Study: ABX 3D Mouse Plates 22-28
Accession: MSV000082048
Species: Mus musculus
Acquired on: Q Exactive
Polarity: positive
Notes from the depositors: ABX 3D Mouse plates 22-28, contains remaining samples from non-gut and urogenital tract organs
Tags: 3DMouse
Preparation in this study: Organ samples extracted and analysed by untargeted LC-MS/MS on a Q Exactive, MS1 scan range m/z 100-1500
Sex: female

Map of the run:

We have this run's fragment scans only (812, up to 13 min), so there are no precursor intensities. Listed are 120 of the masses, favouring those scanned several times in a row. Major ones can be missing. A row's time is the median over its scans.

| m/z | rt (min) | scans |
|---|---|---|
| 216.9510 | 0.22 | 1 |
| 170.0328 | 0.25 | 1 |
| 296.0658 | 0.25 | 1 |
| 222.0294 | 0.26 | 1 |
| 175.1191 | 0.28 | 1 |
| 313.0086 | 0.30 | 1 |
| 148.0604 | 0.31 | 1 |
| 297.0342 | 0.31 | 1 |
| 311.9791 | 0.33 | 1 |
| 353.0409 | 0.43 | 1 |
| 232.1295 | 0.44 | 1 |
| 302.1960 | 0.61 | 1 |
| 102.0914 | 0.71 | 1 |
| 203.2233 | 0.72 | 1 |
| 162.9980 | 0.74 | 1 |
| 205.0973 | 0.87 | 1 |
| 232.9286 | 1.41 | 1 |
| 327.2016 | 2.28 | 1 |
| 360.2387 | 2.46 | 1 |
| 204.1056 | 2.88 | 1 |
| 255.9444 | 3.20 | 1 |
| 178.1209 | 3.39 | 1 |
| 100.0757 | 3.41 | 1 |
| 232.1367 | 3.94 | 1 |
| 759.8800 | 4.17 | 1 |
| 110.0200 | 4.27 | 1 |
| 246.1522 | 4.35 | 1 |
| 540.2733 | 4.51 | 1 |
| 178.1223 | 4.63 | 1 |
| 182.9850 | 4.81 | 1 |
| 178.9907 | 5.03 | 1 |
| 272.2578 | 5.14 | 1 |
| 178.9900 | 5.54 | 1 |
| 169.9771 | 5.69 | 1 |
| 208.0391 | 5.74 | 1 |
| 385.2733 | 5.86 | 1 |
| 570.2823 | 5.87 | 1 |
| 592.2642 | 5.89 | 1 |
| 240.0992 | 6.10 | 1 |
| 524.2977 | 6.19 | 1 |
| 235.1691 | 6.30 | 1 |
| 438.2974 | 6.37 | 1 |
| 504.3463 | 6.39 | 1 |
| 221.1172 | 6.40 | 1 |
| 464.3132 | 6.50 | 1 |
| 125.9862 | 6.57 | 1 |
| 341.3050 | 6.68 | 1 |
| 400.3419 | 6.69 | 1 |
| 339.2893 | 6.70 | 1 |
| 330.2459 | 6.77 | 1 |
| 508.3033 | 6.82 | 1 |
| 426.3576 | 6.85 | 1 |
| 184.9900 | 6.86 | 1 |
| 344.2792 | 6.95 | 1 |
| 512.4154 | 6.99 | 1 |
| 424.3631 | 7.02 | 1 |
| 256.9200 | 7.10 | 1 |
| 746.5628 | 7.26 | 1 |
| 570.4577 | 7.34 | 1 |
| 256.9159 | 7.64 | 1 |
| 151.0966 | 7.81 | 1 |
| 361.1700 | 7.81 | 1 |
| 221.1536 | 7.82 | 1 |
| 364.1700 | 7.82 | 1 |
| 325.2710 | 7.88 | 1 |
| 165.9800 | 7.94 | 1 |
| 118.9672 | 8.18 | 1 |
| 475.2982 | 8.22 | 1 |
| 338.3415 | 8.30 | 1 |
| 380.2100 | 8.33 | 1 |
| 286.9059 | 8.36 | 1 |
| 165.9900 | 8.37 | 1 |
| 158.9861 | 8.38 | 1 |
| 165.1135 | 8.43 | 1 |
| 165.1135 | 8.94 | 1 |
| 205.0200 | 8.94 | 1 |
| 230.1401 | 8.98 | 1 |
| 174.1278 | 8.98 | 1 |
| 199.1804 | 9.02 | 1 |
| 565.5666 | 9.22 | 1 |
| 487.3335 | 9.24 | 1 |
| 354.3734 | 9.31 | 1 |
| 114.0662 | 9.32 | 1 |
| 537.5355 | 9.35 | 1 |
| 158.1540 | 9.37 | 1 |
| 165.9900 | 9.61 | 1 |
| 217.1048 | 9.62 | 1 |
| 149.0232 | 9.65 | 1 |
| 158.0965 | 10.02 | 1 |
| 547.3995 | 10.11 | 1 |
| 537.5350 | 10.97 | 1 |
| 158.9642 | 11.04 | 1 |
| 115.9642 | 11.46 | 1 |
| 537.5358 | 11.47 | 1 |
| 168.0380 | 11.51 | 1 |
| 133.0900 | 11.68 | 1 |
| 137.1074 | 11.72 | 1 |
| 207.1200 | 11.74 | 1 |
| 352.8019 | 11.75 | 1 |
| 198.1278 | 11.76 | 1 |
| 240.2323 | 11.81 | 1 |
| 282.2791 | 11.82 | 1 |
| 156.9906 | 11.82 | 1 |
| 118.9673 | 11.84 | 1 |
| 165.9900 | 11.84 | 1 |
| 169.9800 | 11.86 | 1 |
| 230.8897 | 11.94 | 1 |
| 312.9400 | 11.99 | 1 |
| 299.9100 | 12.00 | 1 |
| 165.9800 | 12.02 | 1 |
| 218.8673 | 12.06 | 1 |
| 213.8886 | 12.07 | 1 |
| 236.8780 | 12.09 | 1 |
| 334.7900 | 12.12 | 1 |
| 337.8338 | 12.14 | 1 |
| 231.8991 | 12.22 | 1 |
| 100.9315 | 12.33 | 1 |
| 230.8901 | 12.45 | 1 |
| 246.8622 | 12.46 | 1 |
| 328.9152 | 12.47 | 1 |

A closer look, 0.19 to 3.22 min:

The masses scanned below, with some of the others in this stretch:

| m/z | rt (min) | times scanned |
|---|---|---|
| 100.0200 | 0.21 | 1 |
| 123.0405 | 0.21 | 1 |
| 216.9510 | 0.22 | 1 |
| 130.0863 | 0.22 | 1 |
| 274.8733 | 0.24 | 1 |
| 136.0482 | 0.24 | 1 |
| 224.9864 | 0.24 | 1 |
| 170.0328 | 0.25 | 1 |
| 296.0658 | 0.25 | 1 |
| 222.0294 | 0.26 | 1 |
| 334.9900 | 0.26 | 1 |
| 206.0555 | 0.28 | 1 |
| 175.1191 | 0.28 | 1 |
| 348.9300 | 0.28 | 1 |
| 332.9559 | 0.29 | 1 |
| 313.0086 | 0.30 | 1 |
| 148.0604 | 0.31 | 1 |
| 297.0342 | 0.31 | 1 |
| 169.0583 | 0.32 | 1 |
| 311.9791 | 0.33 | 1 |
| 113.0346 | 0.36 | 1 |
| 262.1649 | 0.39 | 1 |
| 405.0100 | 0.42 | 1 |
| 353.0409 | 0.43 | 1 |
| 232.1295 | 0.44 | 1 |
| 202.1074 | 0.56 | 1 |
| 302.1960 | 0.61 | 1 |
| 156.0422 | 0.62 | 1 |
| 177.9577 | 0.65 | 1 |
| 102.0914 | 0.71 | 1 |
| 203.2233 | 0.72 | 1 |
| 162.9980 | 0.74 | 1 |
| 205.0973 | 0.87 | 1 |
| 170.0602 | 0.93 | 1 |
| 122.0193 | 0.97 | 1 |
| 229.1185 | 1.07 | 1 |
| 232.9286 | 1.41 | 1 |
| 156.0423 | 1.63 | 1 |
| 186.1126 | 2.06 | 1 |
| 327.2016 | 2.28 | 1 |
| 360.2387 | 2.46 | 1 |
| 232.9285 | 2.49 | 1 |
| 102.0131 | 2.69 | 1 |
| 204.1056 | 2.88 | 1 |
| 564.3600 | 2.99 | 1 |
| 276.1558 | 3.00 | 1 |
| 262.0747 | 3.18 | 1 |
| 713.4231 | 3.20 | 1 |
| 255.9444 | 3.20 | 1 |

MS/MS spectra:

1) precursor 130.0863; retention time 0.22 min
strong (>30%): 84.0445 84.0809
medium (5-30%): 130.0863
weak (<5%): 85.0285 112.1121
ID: Tentatively Pipecolic acid, O=C(O)C1CCCCN1 (C6H11NO2, [M+H]+).
Annotated peaks: 84.0445 C4H6NO+ (loss of C2H6O); 84.0809 C5H10N+ (loss of CH2O2); 85.0285 C4H5O2+ (loss of C2H7N); 130.0863 C6H12NO2+ precursor
Candidates for C6H11NO2 [M+H]+, with the chance of each: Pipecolic acid, O=C(O)C1CCCCN1 (68%); none of these (32%)

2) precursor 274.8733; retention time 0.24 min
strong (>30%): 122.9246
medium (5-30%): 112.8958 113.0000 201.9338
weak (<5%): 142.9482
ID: Likely inorganic or metal-containing ion.

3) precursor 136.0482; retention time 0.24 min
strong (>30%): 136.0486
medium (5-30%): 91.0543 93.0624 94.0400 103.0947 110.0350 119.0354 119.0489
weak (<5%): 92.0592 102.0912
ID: Small ions: 94.0400 C4H4N3+. No formula scored well. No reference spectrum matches.

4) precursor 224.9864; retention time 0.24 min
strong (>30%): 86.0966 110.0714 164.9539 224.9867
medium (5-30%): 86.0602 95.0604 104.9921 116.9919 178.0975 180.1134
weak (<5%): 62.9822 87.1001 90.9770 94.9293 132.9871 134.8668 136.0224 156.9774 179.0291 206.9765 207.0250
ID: No formula scored well. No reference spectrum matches.

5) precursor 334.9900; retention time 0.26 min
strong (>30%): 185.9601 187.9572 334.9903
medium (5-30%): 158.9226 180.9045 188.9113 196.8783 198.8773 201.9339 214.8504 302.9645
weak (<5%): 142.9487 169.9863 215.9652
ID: Likely inorganic or metal-containing ion.

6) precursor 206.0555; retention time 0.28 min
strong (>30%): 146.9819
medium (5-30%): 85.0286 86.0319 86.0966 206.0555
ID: Likely Phosphocholine, C[N+](C)(C)CCOP(=O)([O-])O (C5H14NO4P, [M+Na]+).
Annotated peaks: 86.0966 C5H12N+; 146.9819 C2H5NaO4P+ (loss of C3H9N); 206.0555 C5H14NNaO4P+ precursor
Candidates for C5H14NO4P [M+Na]+, with the chance of each: Phosphocholine, C[N+](C)(C)CCOP(=O)([O-])O (90%); none of these (10%)

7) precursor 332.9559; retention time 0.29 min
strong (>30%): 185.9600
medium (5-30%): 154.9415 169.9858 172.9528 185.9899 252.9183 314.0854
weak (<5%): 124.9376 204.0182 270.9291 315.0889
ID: Likely inorganic or metal-containing ion.

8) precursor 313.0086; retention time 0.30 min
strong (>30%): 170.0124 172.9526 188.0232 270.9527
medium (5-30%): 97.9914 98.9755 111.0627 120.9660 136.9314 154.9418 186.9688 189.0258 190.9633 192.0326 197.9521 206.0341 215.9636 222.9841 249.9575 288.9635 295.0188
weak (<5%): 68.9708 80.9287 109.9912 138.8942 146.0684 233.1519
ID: No formula scored well. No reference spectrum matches.

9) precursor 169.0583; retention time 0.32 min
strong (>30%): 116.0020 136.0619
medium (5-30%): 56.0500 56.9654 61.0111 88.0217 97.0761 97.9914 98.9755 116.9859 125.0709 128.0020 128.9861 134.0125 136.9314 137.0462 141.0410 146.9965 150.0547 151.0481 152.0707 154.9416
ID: Composition C5H10N2NaO3+; not identified further. Another ion of the same compound would help confirm this.

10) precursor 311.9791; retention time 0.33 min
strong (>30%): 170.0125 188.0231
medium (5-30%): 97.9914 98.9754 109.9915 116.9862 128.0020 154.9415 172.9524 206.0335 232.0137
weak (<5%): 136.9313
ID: Likely metal adduct ion.

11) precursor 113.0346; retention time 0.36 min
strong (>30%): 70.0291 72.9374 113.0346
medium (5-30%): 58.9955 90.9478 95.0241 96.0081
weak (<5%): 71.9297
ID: Likely Uracil, O=c1cc[nH]c(=O)[nH]1 (C4H4N2O2, [M+H]+).

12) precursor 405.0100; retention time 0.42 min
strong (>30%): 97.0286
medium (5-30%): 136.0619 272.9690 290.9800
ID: Best ion formula, uncertain: C9H15N2O12P2+. A better scan would help confirm this.
Annotated peaks: 97.0286 C5H5O2+
Candidates for C9H14N2O12P2 [M+H]+, with the chance of each: Uridine 5'-diphosphate, O=c1ccn(C2OC(COP(=O)(O)OP(=O)(O)O)C(O)C2O)c(=O)[nH]1 (21%); none of these (79%)

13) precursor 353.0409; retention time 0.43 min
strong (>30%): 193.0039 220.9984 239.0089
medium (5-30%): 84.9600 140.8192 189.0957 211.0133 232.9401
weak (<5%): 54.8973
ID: Losses from the precursor: C5H8O4 to 220.9984. Tentative formulas, best first: C12H14N2NaO7S+, score 0.32. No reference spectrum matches.

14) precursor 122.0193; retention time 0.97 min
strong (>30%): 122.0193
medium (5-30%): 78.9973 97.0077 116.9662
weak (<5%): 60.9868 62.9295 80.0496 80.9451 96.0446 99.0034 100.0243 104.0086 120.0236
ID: Losses from the precursor: H2O to 104.0086. No formula scored well. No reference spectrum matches.

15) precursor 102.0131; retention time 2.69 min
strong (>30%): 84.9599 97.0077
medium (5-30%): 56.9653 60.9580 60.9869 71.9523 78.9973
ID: Likely inorganic or metal-containing ion.

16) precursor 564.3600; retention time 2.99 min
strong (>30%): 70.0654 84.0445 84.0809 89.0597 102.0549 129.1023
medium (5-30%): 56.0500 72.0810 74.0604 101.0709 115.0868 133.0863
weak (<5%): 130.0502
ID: Best ion formula, uncertain: C24H54NO13+. A better scan would help confirm this.
Annotated peaks: 89.0597 C4H9O2+; 133.0863 C6H13O3+

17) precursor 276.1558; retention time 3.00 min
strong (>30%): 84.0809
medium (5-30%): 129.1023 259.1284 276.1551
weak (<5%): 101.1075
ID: Tentatively lysylglutamic acid, NCCCCC(N)C(=O)NC(CCC(=O)O)C(=O)O or a related isomer (C11H21N3O5, [M+H]+).
Annotated peaks: 84.0809 C5H10N+; 101.1075 C5H13N2+; 129.1023 C6H13N2O+; 259.1284 C11H19N2O5+ (loss of NH3); 276.1551 C11H22N3O5+ precursor

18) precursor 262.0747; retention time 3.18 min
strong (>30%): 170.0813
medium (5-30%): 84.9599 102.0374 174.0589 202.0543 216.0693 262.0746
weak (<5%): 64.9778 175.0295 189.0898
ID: Best ion formula, uncertain: C10H16NO5S+.
Annotated peaks: 102.0374 C4H8NS+; 170.0813 C8H12NO3+ (loss of C2H4O2S); 174.0589 C7H12NO2S+ (loss of C3H4O3); 202.0543 C8H12NO3S+ (loss of C2H4O2); 216.0693 C9H14NO3S+ (loss of CH2O2); 262.0746 C10H16NO5S+ precursor

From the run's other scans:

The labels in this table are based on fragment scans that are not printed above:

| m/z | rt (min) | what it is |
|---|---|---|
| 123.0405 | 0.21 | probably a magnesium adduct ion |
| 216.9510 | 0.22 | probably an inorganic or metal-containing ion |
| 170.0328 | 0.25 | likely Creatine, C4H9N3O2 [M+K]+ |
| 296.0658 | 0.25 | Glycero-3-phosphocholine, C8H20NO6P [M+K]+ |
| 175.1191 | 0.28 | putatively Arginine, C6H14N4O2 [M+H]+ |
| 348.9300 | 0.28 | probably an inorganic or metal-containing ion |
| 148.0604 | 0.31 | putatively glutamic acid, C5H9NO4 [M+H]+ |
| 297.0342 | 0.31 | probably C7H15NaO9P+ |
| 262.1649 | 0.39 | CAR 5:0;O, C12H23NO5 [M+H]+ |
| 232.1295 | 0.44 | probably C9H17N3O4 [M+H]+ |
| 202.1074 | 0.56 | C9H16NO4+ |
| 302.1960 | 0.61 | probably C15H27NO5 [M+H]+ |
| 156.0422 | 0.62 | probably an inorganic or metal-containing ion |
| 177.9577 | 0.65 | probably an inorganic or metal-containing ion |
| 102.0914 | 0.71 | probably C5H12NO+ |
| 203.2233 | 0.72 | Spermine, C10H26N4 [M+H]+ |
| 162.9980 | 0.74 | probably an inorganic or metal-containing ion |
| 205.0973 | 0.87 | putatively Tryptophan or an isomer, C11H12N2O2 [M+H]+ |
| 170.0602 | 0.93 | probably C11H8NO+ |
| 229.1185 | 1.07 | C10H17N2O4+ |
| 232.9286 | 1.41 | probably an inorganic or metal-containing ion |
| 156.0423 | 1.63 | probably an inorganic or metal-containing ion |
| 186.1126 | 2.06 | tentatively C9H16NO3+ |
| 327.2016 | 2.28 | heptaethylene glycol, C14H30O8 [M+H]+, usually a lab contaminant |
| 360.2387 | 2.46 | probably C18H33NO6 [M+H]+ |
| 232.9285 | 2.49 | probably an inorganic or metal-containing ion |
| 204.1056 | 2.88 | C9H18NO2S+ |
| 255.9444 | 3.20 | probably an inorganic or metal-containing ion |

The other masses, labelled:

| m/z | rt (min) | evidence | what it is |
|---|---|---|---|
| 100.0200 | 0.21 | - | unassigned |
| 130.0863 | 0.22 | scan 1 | tentatively Pipecolic acid, C6H11NO2 [M+H]+ |
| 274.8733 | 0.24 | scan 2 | probably an inorganic or metal-containing ion |
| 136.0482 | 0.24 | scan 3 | unassigned |
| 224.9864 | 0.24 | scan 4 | unassigned |
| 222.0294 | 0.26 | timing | probably [M+K]+ of the molecule that gives 206.0555 (likely Phosphocholine) |
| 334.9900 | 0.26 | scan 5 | probably an inorganic or metal-containing ion |
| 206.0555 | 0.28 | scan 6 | likely Phosphocholine, C5H14NO4P [M+Na]+ |
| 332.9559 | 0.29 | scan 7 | probably an inorganic or metal-containing ion |
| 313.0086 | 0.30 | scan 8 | unassigned |
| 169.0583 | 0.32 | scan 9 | probably C5H10N2NaO3+ |
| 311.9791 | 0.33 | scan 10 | probably a metal adduct ion |
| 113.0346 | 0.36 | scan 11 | likely Uracil, C4H4N2O2 [M+H]+ |
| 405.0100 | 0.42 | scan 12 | tentatively C9H15N2O12P2+ |
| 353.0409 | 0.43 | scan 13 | unassigned |
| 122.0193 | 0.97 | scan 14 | unassigned |
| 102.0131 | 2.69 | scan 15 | probably an inorganic or metal-containing ion |
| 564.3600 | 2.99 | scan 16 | tentatively C24H54NO13+ |
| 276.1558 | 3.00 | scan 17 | tentatively lysylglutamic acid or an isomer, C11H21N3O5 [M+H]+ |
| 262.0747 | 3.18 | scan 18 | tentatively C10H16NO5S+ |
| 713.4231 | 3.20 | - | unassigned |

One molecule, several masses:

- At 0.28 min, 2 masses probably come from one molecule, likely Phosphocholine (C5H14NO4P): 206.0555 [M+Na]+ and 222.0294 [M+K]+.